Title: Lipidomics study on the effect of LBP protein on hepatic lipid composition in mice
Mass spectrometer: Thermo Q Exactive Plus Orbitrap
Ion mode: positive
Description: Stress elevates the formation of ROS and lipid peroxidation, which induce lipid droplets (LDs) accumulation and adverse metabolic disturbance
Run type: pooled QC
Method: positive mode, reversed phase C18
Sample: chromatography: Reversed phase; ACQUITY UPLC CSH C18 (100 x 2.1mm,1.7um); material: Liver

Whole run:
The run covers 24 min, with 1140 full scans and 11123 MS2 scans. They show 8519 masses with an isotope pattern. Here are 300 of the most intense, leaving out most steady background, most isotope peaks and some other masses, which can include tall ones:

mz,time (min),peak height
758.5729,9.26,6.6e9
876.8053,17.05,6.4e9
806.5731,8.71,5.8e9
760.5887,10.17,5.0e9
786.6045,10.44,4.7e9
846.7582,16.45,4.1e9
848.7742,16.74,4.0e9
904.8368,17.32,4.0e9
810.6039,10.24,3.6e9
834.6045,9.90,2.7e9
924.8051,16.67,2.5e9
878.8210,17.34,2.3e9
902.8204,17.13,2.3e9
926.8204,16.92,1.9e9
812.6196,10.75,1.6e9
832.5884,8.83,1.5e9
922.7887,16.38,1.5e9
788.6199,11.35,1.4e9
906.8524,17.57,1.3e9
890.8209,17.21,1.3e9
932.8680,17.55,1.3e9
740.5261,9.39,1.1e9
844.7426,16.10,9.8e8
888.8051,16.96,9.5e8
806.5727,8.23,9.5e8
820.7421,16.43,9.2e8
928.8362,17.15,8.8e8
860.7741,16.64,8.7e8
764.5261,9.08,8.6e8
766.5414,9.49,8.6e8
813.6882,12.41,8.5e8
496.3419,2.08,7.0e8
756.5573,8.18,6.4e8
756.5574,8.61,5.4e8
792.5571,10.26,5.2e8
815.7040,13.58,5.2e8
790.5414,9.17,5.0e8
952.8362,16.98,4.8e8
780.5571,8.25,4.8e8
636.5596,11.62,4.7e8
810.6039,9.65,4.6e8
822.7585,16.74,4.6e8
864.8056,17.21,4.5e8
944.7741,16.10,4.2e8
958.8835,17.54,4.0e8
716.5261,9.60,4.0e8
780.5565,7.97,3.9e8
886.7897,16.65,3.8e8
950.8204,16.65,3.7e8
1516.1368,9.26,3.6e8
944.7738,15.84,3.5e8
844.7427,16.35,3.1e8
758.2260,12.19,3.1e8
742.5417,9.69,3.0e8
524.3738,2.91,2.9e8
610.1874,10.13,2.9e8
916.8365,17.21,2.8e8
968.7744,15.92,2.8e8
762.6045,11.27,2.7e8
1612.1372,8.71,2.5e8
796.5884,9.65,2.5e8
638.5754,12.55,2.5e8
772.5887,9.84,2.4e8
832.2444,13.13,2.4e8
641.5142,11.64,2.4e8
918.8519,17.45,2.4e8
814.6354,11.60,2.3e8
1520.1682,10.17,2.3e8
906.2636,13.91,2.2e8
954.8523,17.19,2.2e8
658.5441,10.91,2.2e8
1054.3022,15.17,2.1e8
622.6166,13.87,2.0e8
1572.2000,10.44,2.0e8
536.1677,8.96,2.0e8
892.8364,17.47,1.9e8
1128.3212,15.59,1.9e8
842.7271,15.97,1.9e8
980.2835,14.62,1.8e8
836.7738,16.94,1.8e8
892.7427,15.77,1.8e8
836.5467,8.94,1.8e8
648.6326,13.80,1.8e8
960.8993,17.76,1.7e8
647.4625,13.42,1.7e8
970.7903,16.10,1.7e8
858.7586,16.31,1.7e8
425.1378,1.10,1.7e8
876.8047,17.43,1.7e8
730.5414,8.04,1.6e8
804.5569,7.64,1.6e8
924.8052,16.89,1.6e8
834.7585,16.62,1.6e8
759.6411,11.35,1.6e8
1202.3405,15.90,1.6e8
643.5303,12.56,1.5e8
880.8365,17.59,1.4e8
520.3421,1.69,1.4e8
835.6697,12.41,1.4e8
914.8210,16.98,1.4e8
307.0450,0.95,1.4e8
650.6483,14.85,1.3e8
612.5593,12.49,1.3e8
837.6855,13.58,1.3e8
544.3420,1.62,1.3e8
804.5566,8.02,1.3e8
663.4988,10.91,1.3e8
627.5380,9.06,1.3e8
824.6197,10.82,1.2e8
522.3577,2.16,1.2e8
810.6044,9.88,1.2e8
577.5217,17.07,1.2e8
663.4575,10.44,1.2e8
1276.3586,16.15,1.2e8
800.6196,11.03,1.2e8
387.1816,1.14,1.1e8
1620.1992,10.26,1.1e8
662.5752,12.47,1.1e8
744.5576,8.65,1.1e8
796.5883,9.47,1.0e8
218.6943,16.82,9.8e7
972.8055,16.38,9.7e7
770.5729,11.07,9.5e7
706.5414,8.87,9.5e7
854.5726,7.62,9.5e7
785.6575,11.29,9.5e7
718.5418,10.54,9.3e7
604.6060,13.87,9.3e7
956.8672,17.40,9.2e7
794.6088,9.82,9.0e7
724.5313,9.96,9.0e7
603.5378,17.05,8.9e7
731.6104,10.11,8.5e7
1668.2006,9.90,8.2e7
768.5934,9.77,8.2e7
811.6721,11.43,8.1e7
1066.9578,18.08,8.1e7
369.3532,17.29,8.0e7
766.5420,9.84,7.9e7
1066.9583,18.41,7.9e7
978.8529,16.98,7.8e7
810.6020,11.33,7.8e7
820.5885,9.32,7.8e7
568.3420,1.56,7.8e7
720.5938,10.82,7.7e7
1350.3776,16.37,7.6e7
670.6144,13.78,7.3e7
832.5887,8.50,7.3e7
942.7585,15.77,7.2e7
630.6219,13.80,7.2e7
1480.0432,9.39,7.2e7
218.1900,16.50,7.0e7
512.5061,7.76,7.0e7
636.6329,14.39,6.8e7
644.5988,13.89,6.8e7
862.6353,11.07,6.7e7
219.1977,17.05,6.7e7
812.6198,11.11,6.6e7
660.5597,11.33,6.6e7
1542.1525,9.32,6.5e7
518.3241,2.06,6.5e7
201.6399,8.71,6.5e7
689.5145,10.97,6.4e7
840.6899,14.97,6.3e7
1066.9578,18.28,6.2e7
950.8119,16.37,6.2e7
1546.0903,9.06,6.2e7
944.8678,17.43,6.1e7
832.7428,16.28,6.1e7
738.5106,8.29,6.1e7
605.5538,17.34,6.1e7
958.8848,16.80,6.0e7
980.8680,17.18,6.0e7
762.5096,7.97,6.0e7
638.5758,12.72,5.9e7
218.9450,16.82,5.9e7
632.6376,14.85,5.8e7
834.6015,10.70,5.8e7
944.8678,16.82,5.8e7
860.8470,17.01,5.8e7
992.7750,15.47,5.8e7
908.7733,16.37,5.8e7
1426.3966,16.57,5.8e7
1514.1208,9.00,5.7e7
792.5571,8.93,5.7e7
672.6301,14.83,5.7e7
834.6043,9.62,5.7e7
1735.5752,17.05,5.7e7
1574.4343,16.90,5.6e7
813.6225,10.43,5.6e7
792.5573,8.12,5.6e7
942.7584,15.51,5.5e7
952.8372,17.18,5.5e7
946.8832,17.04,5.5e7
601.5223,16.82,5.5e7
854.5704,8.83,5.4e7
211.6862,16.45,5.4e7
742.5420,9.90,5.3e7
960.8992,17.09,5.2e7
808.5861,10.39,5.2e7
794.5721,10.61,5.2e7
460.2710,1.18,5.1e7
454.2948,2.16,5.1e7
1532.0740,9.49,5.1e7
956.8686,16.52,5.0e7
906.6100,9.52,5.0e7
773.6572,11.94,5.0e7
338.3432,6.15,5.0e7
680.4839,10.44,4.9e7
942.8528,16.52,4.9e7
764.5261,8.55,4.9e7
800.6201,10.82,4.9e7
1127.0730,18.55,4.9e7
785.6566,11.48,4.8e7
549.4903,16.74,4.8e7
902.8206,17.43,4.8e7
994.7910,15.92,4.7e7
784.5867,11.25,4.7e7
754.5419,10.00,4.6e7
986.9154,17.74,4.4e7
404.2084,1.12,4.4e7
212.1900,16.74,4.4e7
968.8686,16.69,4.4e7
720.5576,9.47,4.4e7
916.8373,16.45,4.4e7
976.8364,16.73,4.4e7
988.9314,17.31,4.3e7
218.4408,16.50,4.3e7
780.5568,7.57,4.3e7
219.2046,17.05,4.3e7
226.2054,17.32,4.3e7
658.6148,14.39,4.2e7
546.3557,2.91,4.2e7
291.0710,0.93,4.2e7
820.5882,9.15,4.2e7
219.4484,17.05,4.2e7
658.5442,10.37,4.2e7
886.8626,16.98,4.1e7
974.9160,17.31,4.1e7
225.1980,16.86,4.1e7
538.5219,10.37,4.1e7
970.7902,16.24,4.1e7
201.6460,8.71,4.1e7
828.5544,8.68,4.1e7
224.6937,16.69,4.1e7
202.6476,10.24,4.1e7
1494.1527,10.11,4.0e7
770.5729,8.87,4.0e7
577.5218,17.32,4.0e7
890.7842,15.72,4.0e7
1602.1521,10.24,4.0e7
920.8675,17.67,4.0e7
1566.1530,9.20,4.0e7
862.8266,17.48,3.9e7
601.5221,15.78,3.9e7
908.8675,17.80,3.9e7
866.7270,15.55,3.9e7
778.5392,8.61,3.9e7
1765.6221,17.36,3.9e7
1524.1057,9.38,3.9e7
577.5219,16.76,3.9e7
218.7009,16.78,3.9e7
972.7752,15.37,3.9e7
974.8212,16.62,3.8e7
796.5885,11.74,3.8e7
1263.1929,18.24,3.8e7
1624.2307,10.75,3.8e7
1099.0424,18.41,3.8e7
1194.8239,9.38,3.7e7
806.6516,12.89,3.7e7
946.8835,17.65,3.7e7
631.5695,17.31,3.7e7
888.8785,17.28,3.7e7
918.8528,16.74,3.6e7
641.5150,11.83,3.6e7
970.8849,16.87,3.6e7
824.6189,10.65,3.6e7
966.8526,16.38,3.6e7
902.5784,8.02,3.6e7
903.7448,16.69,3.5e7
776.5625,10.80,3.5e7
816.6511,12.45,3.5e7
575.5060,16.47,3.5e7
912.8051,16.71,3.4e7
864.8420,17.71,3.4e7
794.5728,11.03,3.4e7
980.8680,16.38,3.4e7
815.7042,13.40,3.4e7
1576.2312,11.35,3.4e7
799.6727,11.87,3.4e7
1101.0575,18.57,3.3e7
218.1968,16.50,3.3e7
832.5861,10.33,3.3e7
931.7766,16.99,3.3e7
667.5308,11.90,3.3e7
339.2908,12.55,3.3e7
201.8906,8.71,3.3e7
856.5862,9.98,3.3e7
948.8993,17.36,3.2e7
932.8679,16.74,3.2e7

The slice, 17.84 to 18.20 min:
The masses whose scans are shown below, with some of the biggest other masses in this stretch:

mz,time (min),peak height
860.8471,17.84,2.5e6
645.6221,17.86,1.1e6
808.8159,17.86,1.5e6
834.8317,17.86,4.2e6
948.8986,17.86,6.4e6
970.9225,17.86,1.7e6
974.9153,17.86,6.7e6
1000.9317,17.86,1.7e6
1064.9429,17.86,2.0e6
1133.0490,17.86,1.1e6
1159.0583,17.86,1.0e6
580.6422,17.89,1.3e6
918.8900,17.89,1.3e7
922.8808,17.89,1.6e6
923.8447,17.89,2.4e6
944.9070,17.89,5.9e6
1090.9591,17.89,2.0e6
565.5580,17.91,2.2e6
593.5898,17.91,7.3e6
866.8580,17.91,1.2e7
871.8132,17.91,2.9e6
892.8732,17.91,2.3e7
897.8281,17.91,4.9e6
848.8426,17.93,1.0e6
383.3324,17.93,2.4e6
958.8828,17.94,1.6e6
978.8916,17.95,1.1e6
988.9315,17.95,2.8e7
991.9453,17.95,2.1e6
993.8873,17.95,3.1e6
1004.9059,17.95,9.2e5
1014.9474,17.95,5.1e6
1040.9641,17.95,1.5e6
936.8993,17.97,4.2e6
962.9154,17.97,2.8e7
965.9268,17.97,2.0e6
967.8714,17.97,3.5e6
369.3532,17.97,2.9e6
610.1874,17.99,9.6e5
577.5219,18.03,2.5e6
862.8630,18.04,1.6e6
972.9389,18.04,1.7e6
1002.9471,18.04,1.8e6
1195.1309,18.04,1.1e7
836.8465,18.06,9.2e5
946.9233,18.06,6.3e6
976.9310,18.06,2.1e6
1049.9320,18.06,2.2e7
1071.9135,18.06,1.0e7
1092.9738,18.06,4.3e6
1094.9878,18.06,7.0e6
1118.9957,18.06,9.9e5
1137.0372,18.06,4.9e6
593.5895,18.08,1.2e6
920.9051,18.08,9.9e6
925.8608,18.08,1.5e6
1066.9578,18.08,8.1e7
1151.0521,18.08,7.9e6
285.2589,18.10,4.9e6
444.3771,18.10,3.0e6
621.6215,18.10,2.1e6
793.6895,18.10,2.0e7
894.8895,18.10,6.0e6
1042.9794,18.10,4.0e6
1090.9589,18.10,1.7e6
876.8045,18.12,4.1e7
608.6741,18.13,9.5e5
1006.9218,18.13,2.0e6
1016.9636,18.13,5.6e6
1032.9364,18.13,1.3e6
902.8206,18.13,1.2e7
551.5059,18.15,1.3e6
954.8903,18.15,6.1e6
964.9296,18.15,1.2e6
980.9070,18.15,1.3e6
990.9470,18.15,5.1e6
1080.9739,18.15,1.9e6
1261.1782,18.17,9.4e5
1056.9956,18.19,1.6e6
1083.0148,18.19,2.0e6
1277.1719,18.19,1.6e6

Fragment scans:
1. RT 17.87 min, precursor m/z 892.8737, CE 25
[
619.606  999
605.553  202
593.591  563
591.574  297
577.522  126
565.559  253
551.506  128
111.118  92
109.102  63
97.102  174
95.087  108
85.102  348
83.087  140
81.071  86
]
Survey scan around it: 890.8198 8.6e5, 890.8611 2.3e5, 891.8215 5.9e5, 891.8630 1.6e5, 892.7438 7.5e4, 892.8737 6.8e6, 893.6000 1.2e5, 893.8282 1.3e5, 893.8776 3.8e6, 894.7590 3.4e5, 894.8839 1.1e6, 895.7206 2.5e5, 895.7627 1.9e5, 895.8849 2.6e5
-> [M+NH4]+ of C57H110O5. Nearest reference: TG O-54:1; the fit is partial.
Annotated peaks: 83.087 = C6H11+ | 85.102 = C6H13+ | 95.087 = C7H11+ | 97.102 = C7H13+ | 109.102 = C8H13+ | 111.118 = C8H15+ | 593.591 = C39H77O3+ | 619.606 = C41H79O3+

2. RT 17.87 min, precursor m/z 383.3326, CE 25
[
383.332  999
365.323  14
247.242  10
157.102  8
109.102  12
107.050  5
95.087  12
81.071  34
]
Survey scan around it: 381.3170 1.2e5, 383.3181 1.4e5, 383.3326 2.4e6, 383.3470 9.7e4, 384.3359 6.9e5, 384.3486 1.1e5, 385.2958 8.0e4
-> Composition C27H43O+; not identified further. Confidence 1.00.
Annotated peaks: 81.071 = C6H9+ | 95.087 = C7H11+ | 107.050 = C7H7O+ | 109.102 = C8H13+ | 157.102 = C12H13+ | 365.323 = C27H41+ (loss of H2O) | 383.332 = precursor

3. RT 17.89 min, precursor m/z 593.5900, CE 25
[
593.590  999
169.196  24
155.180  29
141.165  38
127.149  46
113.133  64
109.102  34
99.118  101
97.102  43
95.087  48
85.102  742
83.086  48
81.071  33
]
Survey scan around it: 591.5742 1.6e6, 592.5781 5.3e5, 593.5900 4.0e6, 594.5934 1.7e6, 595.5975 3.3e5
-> Elutes with scan 1, which has this ion among its fragments, so it may be a piece formed before the scan. From this scan alone: Level 4: C39H77O3+.
Annotated peaks: 81.071 = C6H9+ | 83.086 = C6H11+ | 85.102 = C6H13+ | 95.087 = C7H11+ | 97.102 = C7H13+ | 99.118 = C7H15+ | 109.102 = C8H13+ | 113.133 = C8H17+ | 127.149 = C9H19+ | 141.165 = C10H21+ | 593.590 = precursor

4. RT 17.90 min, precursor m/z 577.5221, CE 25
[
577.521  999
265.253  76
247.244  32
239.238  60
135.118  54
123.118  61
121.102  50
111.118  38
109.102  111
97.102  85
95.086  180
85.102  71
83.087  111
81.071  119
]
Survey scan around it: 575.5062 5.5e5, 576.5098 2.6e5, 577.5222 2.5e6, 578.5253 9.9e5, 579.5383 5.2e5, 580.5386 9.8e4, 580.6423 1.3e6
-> Composition C37H69O4+; not identified further. Confidence 1.00.
Annotated peaks: 81.071 = C6H9+ | 83.087 = C6H11+ | 85.102 = C6H13+ | 95.086 = C7H11+ | 97.102 = C7H13+ | 109.102 = C8H13+ | 111.118 = C8H15+ | 121.102 = C9H13+ | 123.118 = C9H15+ | 135.118 = C10H15+ | 247.244 = C18H31+ | 577.521 = precursor

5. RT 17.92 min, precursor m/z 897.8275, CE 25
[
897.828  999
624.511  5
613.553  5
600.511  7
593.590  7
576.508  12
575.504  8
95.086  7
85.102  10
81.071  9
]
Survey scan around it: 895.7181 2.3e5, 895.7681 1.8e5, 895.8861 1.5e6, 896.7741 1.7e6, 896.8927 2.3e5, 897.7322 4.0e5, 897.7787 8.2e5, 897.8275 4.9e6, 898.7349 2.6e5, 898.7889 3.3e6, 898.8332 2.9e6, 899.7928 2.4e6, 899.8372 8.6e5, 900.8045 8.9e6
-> Elutes with scan 1, and together they fit one molecule, C57H110O5, as [M+NH4]+ there and [M+Na]+ here. So this ion is probably C57H110NaO5+.
Annotated peaks: 81.071 = C6H9+ | 85.102 = C6H13+ | 95.086 = C7H11+ | 575.504 = C35H68NaO4+ | 593.590 = C39H77O3+ | 897.828 = precursor

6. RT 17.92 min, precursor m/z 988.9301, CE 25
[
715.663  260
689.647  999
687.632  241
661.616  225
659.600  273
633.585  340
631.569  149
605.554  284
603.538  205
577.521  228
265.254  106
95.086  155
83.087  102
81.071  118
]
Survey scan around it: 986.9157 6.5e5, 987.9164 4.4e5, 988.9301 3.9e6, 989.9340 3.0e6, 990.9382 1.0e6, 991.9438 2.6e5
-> [M+NH4]+ of TG 60:2, C63H118O6 (rule-based lipid annotation). Only the total of carbons and double bonds is known.
Annotated peaks: 81.071 = C6H9+ | 83.087 = C6H11+ | 95.086 = C7H11+ | 265.254 = C18H33O+ | 603.538 = C39H71O4+ | 605.554 = C39H73O4+ | 631.569 = C41H75O4+ | 633.585 = C41H77O4+ | 659.600 = C43H79O4+ | 661.616 = C43H81O4+ | 687.632 = C45H83O4+ | 689.647 = C45H85O4+ | 715.663 = C47H87O4+

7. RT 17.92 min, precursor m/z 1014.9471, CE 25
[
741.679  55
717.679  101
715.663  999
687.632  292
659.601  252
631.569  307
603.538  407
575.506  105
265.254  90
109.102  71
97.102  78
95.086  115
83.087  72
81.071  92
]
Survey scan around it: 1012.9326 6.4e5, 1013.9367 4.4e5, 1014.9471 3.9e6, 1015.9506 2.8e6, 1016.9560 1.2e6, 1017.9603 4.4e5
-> Level 3: TG 62:3 | C65H120O6 | [M+NH4]+.
Annotated peaks: 81.071 = C6H9+ | 83.087 = C6H11+ | 95.086 = C7H11+ | 97.102 = C7H13+ | 109.102 = C8H13+ | 265.254 = C18H33O+ | 603.538 = C39H71O4+ | 631.569 = C41H75O4+ | 659.601 = C43H79O4+ | 687.632 = C45H83O4+ | 715.663 = C47H87O4+ | 717.679 = C47H89O4+

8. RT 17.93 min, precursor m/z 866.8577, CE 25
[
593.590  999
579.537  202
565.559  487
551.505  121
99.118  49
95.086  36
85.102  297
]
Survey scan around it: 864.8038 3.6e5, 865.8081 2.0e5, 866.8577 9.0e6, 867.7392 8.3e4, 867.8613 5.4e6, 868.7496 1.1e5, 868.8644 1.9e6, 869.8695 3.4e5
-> Tentative composition C55H112NO5+.
Annotated peaks: 85.102 = C6H13+ | 99.118 = C7H15+ | 565.559 = C37H73O3+ | 593.590 = C39H77O3+

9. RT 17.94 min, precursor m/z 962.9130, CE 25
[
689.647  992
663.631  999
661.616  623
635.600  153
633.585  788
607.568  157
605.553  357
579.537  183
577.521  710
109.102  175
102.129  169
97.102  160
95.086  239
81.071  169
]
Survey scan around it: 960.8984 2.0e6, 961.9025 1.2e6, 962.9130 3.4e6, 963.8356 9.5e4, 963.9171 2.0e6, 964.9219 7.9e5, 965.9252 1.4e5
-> Composition C61H120NO6+; not identified further.

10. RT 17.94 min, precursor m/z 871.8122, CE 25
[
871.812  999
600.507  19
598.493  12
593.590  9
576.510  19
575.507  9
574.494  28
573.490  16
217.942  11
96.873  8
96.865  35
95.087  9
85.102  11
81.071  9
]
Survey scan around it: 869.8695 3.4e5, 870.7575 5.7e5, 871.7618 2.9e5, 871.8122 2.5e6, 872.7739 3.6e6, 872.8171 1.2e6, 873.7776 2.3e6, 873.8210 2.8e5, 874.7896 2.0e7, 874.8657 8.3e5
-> Tentative composition C55H108NaO5+. This ion alone may not settle the call.

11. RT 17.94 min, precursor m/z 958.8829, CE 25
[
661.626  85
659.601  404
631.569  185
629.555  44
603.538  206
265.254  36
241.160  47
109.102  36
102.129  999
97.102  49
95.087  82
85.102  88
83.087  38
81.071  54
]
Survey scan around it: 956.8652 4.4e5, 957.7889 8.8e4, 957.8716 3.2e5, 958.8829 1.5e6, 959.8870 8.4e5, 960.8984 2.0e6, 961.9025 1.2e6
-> Composition C61H116NO6+; not identified further. Confidence 0.94.
Annotated peaks: 81.071 = C6H9+ | 85.102 = C6H13+ | 95.087 = C7H11+ | 97.102 = C7H13+ | 241.160 = C17H21O+ | 603.538 = C39H71O4+ | 629.555 = C41H73O4+ | 659.601 = C43H79O4+

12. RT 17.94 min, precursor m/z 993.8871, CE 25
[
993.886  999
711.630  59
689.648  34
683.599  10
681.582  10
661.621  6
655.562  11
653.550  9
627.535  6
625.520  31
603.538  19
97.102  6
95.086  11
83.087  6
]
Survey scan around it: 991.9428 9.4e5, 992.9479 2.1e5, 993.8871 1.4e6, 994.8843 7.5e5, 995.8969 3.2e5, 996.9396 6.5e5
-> Elutes with scan 6, and the two masses fit one molecule, C63H118O6, as [M+NH4]+ there and [M+Na]+ here. That would make the ion C63H118NaO6+.
Annotated peaks: 83.087 = C6H11+ | 95.086 = C7H11+ | 97.102 = C7H13+ | 625.520 = C39H70NaO4+ | 661.621 = C43H81O4+ | 683.599 = C43H80NaO4+ | 711.630 = C45H84NaO4+ | 993.886 = precursor

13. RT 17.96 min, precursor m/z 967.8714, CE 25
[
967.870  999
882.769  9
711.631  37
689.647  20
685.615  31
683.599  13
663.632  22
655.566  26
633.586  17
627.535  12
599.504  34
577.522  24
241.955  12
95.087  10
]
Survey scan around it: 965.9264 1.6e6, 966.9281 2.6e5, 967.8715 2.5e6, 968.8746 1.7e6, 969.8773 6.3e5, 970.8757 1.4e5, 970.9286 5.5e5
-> Tentative composition C61H116NaO6+.
Annotated peaks: 95.087 = C7H11+ | 599.504 = C37H68NaO4+ | 683.599 = C43H80NaO4+ | 685.615 = C43H82NaO4+ | 711.631 = C45H84NaO4+ | 882.769 = C55H103NaO6+• | 967.870 = precursor

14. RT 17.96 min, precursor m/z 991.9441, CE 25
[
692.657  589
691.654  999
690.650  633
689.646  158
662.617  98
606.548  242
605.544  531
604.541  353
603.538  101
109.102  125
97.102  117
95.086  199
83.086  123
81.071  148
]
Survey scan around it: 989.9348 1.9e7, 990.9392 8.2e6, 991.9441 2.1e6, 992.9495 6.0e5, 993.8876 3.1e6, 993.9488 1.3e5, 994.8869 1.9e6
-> Tentative composition C62H123N2O6+. This ion alone may not settle the call. Confidence 0.62.
Annotated peaks: 81.071 = C6H9+ | 83.086 = C6H11+ | 95.086 = C7H11+ | 97.102 = C7H13+ | 109.102 = C8H13+ | 603.538 = C34H71N2O6+ | 605.544 = C38H71NO4+• | 689.646 = C40H85N2O6+

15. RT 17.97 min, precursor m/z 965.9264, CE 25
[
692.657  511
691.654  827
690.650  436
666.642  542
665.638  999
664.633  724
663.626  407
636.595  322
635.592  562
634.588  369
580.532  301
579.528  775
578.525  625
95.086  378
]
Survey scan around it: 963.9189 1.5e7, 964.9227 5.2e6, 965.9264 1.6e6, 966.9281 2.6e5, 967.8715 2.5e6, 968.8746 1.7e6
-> Composition C60H121N2O6+; not identified further. This ion alone may not settle the call. Confidence 0.97.
Annotated peaks: 95.086 = C7H11+ | 636.595 = C40H78NO4+

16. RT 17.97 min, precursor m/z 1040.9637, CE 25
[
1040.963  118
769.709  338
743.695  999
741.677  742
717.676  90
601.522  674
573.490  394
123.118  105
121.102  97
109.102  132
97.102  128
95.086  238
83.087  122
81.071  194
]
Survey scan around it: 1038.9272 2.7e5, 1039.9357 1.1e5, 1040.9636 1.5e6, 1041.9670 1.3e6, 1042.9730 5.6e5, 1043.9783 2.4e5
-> Tentative composition C67H126NO6+.

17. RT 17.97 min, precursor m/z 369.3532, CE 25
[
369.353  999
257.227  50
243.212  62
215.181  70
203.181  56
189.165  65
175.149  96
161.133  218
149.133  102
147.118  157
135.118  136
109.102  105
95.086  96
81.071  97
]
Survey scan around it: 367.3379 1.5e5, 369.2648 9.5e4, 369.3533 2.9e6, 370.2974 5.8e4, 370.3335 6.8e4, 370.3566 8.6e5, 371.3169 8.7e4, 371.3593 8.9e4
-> Composition C27H45+; not identified further. Confidence 1.00. Class: Steroids and steroid derivatives.
Annotated peaks: 81.071 = C6H9+ | 95.086 = C7H11+ | 109.102 = C8H13+ | 135.118 = C10H15+ | 147.118 = C11H15+ | 149.133 = C11H17+ | 161.133 = C12H17+ | 175.149 = C13H19+ (loss of C14H26) | 189.165 = C14H21+ (loss of C13H24) | 203.181 = C15H23+ (loss of C12H22) | 215.181 = C16H23+ (loss of C11H22) | 243.212 = C18H27+ (loss of C9H18) | 369.353 = precursor

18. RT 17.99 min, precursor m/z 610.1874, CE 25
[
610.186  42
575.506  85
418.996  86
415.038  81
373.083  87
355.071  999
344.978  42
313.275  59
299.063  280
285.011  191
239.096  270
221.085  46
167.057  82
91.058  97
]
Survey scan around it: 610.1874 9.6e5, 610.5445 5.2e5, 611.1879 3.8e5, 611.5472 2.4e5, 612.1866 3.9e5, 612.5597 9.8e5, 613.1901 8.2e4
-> Likely siloxane background ion. Confidence 0.95.

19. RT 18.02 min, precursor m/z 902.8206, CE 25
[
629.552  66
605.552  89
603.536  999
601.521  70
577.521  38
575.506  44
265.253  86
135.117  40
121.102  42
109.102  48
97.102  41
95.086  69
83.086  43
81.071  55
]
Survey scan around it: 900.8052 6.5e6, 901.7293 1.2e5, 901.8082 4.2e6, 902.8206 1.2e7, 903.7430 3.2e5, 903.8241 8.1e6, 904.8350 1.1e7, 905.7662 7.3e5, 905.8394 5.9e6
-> Lipid: TG 54:3 (C57H104O6, [M+NH4]+).
Annotated peaks: 81.071 = C6H9+ | 83.086 = C6H11+ | 95.086 = C7H11+ | 97.102 = C7H13+ | 109.102 = C8H13+ | 121.102 = C9H13+ | 135.117 = C10H15+

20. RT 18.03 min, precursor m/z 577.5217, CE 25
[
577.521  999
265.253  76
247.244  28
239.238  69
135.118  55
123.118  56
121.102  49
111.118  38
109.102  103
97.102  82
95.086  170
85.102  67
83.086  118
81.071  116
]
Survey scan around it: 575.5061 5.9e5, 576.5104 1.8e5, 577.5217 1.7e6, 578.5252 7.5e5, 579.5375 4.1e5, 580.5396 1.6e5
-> Composition C37H69O4+; not identified further. Confidence 1.00. Class: Glycerolipids.
Annotated peaks: 81.071 = C6H9+ | 83.086 = C6H11+ | 85.102 = C6H13+ | 95.086 = C7H11+ | 97.102 = C7H13+ | 109.102 = C8H13+ | 111.118 = C8H15+ | 121.102 = C9H13+ | 123.118 = C9H15+ | 135.118 = C10H15+ | 247.244 = C18H31+ | 577.521 = precursor

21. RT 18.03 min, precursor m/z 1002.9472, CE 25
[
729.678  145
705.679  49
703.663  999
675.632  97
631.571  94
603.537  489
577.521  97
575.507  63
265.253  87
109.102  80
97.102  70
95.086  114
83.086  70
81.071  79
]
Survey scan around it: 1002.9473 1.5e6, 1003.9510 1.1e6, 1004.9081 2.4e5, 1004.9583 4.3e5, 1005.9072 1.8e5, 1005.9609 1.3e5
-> [M+NH4]+ of TG 61:2, C64H120O6 (rule-based lipid annotation).
Annotated peaks: 81.071 = C6H9+ | 83.086 = C6H11+ | 95.086 = C7H11+ | 97.102 = C7H13+ | 109.102 = C8H13+ | 575.507 = C37H67O4+ | 631.571 = C41H75O4+ | 675.632 = C44H83O4+ | 705.679 = C46H89O4+

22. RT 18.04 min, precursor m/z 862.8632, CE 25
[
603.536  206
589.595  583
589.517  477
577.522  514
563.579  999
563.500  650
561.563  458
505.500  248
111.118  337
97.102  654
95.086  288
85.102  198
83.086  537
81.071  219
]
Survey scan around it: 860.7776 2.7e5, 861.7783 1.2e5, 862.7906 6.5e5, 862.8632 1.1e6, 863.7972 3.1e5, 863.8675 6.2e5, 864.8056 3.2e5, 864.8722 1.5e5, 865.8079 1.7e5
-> Tentative composition C56H112NO4+. Confidence 0.66.
Annotated peaks: 81.071 = C6H9+ | 83.086 = C6H11+ | 85.102 = C6H13+ | 95.086 = C7H11+ | 97.102 = C7H13+ | 111.118 = C8H15+ | 505.500 = C34H65O2+ | 561.563 = C38H73O2+ | 589.595 = C40H77O2+
Ranked candidates for C56H108O4 [M+NH4]+: 38-[(Z)-octadec-9-enoyl]oxyoctatriacontanoic acid, CCCCCCCCC=CCCCCCCCC(=O)OCCCCCCCCCCCCCCCCCCCCCCCCCCCCCCCCCCCCCC(=O)O (11%) | 36-icos-13-enoyloxyhexatriacontanoic acid, CCCCCCC=CCCCCCCCCCCCC(=O)OCCCCCCCCCCCCCCCCCCCCCCCCCCCCCCCCCCCC(=O)O (6%) | 32-tetracos-15-enoyloxydotriacontanoic acid, CCCCCCCCC=CCCCCCCCCCCCCCC(=O)OCCCCCCCCCCCCCCCCCCCCCCCCCCCCCCCC(=O)O (5%) | 34-docos-13-enoyloxytetratriacontanoic acid, CCCCCCCCC=CCCCCCCCCCCCC(=O)OCCCCCCCCCCCCCCCCCCCCCCCCCCCCCCCCCC(=O)O (5%) | none of these (73%)

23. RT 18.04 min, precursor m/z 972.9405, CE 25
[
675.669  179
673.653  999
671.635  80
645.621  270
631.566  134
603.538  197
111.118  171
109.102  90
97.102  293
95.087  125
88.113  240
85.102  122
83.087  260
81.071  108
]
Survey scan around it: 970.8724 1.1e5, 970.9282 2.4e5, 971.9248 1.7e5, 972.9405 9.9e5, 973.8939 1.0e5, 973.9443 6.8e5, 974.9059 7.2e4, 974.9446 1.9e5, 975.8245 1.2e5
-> Level 4: C63H122NO5+.
Annotated peaks: 81.071 = C6H9+ | 83.087 = C6H11+ | 85.102 = C6H13+ | 88.113 = C5H14N+ | 95.087 = C7H11+ | 97.102 = C7H13+ | 109.102 = C8H13+ | 111.118 = C8H15+ | 603.538 = C39H71O4+ | 645.621 = C43H81O3+ | 673.653 = C45H85O3+ | 675.669 = C45H87O3+

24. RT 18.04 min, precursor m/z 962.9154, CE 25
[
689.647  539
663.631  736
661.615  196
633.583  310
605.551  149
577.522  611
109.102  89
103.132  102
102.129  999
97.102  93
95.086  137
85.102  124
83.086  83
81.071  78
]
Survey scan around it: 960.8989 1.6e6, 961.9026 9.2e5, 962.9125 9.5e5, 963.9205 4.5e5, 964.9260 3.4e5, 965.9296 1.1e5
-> Composition C61H120NO6+; not identified further. Confidence 0.99.
Annotated peaks: 81.071 = C6H9+ | 83.086 = C6H11+ | 85.102 = C6H13+ | 95.086 = C7H11+ | 97.102 = C7H13+ | 109.102 = C8H13+ | 577.522 = C37H69O4+ | 689.647 = C45H85O4+

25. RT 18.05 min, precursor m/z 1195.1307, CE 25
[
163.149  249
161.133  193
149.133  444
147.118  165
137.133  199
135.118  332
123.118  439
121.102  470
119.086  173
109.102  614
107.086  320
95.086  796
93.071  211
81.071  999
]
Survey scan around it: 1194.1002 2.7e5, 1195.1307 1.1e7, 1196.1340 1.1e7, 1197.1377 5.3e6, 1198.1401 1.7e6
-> Fragments with one fitting formula: 163.149 C12H19+, 161.133 C12H17+, 149.133 C11H17+, 147.118 C11H15+, 137.133 C10H17+, 135.118 C10H15+, 123.118 C9H15+, 121.102 C9H13+, 119.086 C9H11+, 109.102 C8H13+, 107.086 C8H11+, 95.086 C7H11+, 93.071 C7H9+, 81.071 C6H9+.

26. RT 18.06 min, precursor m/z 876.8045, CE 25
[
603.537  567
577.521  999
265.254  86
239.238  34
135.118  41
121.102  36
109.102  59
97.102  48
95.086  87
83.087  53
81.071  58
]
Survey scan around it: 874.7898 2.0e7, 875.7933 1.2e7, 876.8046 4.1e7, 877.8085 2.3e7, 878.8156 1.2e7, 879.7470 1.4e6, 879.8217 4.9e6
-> triacylglycerol; TG 52:2; C55H102O6; [M+NH4]+. Only the total of carbons and double bonds is known.
Annotated peaks: 81.071 = C6H9+ | 83.087 = C6H11+ | 95.086 = C7H11+ | 97.102 = C7H13+ | 109.102 = C8H13+ | 135.118 = C10H15+

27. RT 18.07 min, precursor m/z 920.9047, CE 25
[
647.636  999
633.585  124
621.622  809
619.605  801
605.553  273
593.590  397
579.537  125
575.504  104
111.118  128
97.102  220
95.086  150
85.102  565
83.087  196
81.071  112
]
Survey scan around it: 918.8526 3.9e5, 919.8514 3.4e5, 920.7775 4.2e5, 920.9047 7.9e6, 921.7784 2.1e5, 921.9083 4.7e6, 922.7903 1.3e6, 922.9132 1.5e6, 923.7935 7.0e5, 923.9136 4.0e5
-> Composition C59H118NO5+; not identified further. Confidence 0.91.
Annotated peaks: 81.071 = C6H9+ | 83.087 = C6H11+ | 85.102 = C6H13+ | 95.086 = C7H11+ | 97.102 = C7H13+ | 111.118 = C8H15+ | 593.590 = C39H77O3+ | 619.605 = C41H79O3+ | 621.622 = C41H81O3+ | 647.636 = C43H83O3+

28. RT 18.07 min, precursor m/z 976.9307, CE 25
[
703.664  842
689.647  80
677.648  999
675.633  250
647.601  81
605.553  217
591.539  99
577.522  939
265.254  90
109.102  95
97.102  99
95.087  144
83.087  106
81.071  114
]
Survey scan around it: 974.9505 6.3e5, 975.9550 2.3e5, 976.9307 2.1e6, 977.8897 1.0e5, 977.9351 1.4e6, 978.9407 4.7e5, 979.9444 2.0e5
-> Level 3: TG 59:1 | C62H118O6 | [M+NH4]+.
Annotated peaks: 81.071 = C6H9+ | 83.087 = C6H11+ | 95.087 = C7H11+ | 97.102 = C7H13+ | 109.102 = C8H13+ | 577.522 = C37H69O4+ | 591.539 = C38H71O4+ | 605.553 = C39H73O4+ | 647.601 = C42H79O4+ | 675.633 = C44H83O4+ | 677.648 = C44H85O4+ | 703.664 = C46H87O4+

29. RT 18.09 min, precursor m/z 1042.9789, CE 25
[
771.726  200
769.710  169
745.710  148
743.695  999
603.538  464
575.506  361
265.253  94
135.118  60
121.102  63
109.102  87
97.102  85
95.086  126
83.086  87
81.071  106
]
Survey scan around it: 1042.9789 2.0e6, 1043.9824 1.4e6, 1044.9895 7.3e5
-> Tentative composition C67H128NO6+.
Annotated peaks: 81.071 = C6H9+ | 83.086 = C6H11+ | 95.086 = C7H11+ | 97.102 = C7H13+ | 109.102 = C8H13+ | 121.102 = C9H13+ | 135.118 = C10H15+ | 575.506 = C37H67O4+ | 603.538 = C39H71O4+ | 743.695 = C49H91O4+ | 745.710 = C49H93O4+ | 769.710 = C51H93O4+

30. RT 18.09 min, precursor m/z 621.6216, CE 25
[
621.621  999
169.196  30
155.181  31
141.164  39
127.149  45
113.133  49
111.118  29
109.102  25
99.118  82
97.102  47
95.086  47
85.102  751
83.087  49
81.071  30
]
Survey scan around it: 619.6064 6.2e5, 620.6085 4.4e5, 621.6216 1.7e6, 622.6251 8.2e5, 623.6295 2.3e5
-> Elutes with scan 27, which has this ion among its fragments, so it may be a piece broken off in the ion source. From this scan alone: Precursor ion composition C41H81O3+; no structure assigned.
Annotated peaks: 81.071 = C6H9+ | 83.087 = C6H11+ | 85.102 = C6H13+ | 95.086 = C7H11+ | 97.102 = C7H13+ | 99.118 = C7H15+ | 113.133 = C8H17+ | 127.149 = C9H19+ | 141.164 = C10H21+ | 155.181 = C11H23+ | 621.621 = precursor

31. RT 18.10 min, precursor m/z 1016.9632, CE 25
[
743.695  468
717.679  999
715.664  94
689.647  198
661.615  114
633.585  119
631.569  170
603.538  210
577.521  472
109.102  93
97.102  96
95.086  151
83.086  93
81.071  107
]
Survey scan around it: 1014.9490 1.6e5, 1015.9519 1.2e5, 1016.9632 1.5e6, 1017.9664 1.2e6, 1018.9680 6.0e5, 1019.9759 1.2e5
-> [M+NH4]+ of TG 62:2, C65H122O6 (rule-based lipid annotation).
Annotated peaks: 81.071 = C6H9+ | 83.086 = C6H11+ | 95.086 = C7H11+ | 97.102 = C7H13+ | 109.102 = C8H13+ | 603.538 = C39H71O4+ | 631.569 = C41H75O4+ | 633.585 = C41H77O4+ | 715.664 = C47H87O4+ | 717.679 = C47H89O4+ | 743.695 = C49H91O4+

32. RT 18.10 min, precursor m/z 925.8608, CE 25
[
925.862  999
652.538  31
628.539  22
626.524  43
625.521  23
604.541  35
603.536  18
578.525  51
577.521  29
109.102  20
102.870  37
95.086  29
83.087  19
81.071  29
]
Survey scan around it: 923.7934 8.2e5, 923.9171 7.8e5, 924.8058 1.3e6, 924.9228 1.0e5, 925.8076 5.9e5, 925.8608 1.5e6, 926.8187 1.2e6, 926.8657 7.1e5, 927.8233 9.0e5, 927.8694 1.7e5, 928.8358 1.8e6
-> Tentative composition C59H114NaO5+. This ion alone may not settle the call. Confidence 0.89.
Annotated peaks: 81.071 = C6H9+ | 83.087 = C6H11+ | 95.086 = C7H11+ | 109.102 = C8H13+ | 577.521 = C35H70NaO4+ | 603.536 = C37H72NaO4+ | 925.862 = precursor

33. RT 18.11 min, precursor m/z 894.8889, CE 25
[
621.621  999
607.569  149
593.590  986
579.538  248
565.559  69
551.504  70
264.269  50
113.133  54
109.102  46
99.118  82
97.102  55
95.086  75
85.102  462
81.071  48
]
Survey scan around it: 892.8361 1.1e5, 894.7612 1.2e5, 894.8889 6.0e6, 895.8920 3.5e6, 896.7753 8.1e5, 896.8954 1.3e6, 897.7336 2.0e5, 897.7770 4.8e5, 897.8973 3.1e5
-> Tentative composition C57H116NO5+.
Annotated peaks: 81.071 = C6H9+ | 85.102 = C6H13+ | 95.086 = C7H11+ | 97.102 = C7H13+ | 99.118 = C7H15+ | 109.102 = C8H13+ | 113.133 = C8H17+ | 565.559 = C37H73O3+ | 593.590 = C39H77O3+ | 621.621 = C41H81O3+

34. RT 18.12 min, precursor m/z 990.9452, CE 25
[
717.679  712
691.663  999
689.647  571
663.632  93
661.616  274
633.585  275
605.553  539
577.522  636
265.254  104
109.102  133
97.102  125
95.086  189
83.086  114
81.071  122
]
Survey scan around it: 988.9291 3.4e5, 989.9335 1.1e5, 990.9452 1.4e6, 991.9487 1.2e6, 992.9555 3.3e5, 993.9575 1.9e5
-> Level 3: TG 60:1 | C63H120O6 | [M+NH4]+.
Annotated peaks: 81.071 = C6H9+ | 83.086 = C6H11+ | 95.086 = C7H11+ | 97.102 = C7H13+ | 109.102 = C8H13+ | 577.522 = C37H69O4+ | 605.553 = C39H73O4+ | 633.585 = C41H77O4+ | 661.616 = C43H81O4+ | 663.632 = C43H83O4+ | 689.647 = C45H85O4+ | 691.663 = C45H87O4+ | 717.679 = C47H89O4+

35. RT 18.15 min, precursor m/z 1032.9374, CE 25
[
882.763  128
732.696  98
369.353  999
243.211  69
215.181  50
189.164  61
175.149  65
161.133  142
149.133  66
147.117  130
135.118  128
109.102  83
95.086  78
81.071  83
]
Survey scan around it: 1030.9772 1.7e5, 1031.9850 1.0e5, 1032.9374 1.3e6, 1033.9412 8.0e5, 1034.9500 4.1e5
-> Fragments with one fitting formula: 135.118 C10H15+, 109.102 C8H13+, 95.086 C7H11+, 81.071 C6H9+.

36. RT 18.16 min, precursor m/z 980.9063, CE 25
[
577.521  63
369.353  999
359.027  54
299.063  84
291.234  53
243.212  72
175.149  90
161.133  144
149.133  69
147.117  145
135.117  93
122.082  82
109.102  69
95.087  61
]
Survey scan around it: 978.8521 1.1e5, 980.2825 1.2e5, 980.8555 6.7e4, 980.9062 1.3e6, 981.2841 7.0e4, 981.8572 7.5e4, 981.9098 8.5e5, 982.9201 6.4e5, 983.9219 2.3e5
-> Fragments with one fitting formula: 161.133 C12H17+, 149.133 C11H17+, 147.117 C11H15+, 135.117 C10H15+, 122.082 C4H12NO3+, 109.102 C8H13+, 95.087 C7H11+.

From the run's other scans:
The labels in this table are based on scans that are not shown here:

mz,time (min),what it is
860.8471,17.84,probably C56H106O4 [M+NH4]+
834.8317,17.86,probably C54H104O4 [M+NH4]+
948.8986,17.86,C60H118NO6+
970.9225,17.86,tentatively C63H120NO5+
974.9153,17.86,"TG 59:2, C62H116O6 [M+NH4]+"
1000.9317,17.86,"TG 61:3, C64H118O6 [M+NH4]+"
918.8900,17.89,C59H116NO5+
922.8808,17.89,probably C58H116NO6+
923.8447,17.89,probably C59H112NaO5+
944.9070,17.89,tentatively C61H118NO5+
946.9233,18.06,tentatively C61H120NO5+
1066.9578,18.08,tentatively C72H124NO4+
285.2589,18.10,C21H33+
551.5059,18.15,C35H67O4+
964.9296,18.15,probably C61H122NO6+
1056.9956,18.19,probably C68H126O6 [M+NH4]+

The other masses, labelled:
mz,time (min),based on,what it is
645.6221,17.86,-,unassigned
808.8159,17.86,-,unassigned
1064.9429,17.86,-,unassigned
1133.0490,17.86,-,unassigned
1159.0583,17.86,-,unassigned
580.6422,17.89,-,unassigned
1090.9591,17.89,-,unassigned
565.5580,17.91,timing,probably an in-source fragment of the molecule that gives 892.8732 (tentatively TG O-54:1 or an isomer)
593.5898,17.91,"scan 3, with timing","C39H77O3+, probably an in-source fragment of the molecule that gives 892.8732 (tentatively TG O-54:1 or an isomer)"
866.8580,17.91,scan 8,tentatively C55H112NO5+
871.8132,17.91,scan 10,tentatively C55H108NaO5+
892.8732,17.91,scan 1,"tentatively TG O-54:1 or an isomer, C57H110O5 [M+NH4]+"
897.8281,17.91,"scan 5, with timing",probably [M+Na]+ of the molecule that gives 892.8732 (tentatively TG O-54:1 or an isomer)
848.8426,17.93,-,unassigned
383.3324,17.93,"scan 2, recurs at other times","C27H43O+ (perhaps background, or a peak's tail)"
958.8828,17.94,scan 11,C61H116NO6+
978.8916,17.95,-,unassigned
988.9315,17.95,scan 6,"TG 60:2, C63H118O6 [M+NH4]+"
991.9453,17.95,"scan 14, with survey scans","probably an isotope peak of 988.9315, and not the ion that its scan alone suggests"
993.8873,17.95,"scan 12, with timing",probably [M+Na]+ of the molecule that gives 988.9315 (TG 60:2)
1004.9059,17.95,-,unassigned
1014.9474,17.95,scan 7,"TG 62:3, C65H120O6 [M+NH4]+"
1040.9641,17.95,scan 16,tentatively C67H126NO6+
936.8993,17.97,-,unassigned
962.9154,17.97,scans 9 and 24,probably C61H120NO6+
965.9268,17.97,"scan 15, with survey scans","probably an isotope peak of 962.9154, and not the ion that its scan alone suggests"
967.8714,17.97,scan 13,tentatively C61H116NaO6+
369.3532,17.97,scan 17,C27H45+
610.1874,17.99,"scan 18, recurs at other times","probably a siloxane background ion (perhaps background, or a peak's tail)"
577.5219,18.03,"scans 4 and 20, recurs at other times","C37H69O4+ (perhaps background, or a peak's tail)"
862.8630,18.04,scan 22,tentatively C56H112NO4+
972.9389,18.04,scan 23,C63H122NO5+
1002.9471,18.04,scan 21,"TG 61:2, C64H120O6 [M+NH4]+"
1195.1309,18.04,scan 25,unassigned
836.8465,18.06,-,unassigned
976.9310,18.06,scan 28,"TG 59:1, C62H118O6 [M+NH4]+"
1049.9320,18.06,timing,probably [M+H]+ of the molecule that gives 1066.9578 (tentatively C72H120O4)
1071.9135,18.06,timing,probably [M+Na]+ of the molecule that gives 1066.9578 (tentatively C72H120O4)
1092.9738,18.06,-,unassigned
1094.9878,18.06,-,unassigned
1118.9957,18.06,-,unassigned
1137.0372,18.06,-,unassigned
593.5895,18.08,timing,probably an in-source fragment of the molecule that gives 920.9051 (C59H118NO5+)
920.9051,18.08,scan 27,C59H118NO5+
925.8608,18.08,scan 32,tentatively C59H114NaO5+
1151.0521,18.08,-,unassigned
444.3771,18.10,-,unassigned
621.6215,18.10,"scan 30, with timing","C41H81O3+, probably an in-source fragment of the molecule that gives 920.9051 (C59H118NO5+)"
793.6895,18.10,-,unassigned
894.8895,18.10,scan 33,tentatively C57H116NO5+
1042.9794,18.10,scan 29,tentatively C67H128NO6+
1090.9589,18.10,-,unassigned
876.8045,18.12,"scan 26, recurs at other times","TG 52:2, C55H102O6 [M+NH4]+ (perhaps background, or a peak's tail)"
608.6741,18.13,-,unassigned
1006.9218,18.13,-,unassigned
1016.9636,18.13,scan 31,"TG 62:2, C65H122O6 [M+NH4]+"
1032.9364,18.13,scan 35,unassigned
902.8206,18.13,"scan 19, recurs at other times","TG 54:3, C57H104O6 [M+NH4]+ (perhaps background, or a peak's tail)"
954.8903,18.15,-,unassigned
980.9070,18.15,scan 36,unassigned
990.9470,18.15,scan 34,"TG 60:1, C63H120O6 [M+NH4]+"
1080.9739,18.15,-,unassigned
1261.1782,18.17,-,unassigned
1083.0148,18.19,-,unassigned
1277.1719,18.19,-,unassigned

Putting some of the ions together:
- At 17.91 min, 4 masses probably come from one molecule, tentatively TG O-54:1 or an isomer (C57H110O5): 892.8732 [M+NH4]+, 897.8281 [M+Na]+, 565.5580 fragment and 593.5898 fragment.
- At 17.95 min, 2 masses probably come from one molecule, TG 60:2 (C63H118O6): 988.9315 [M+NH4]+ and 993.8873 [M+Na]+.
- At 18.08 min, 3 masses probably come from one molecule, C72H120O4: 1066.9578 [M+NH4]+, 1049.9320 [M+H]+ and 1071.9135 [M+Na]+.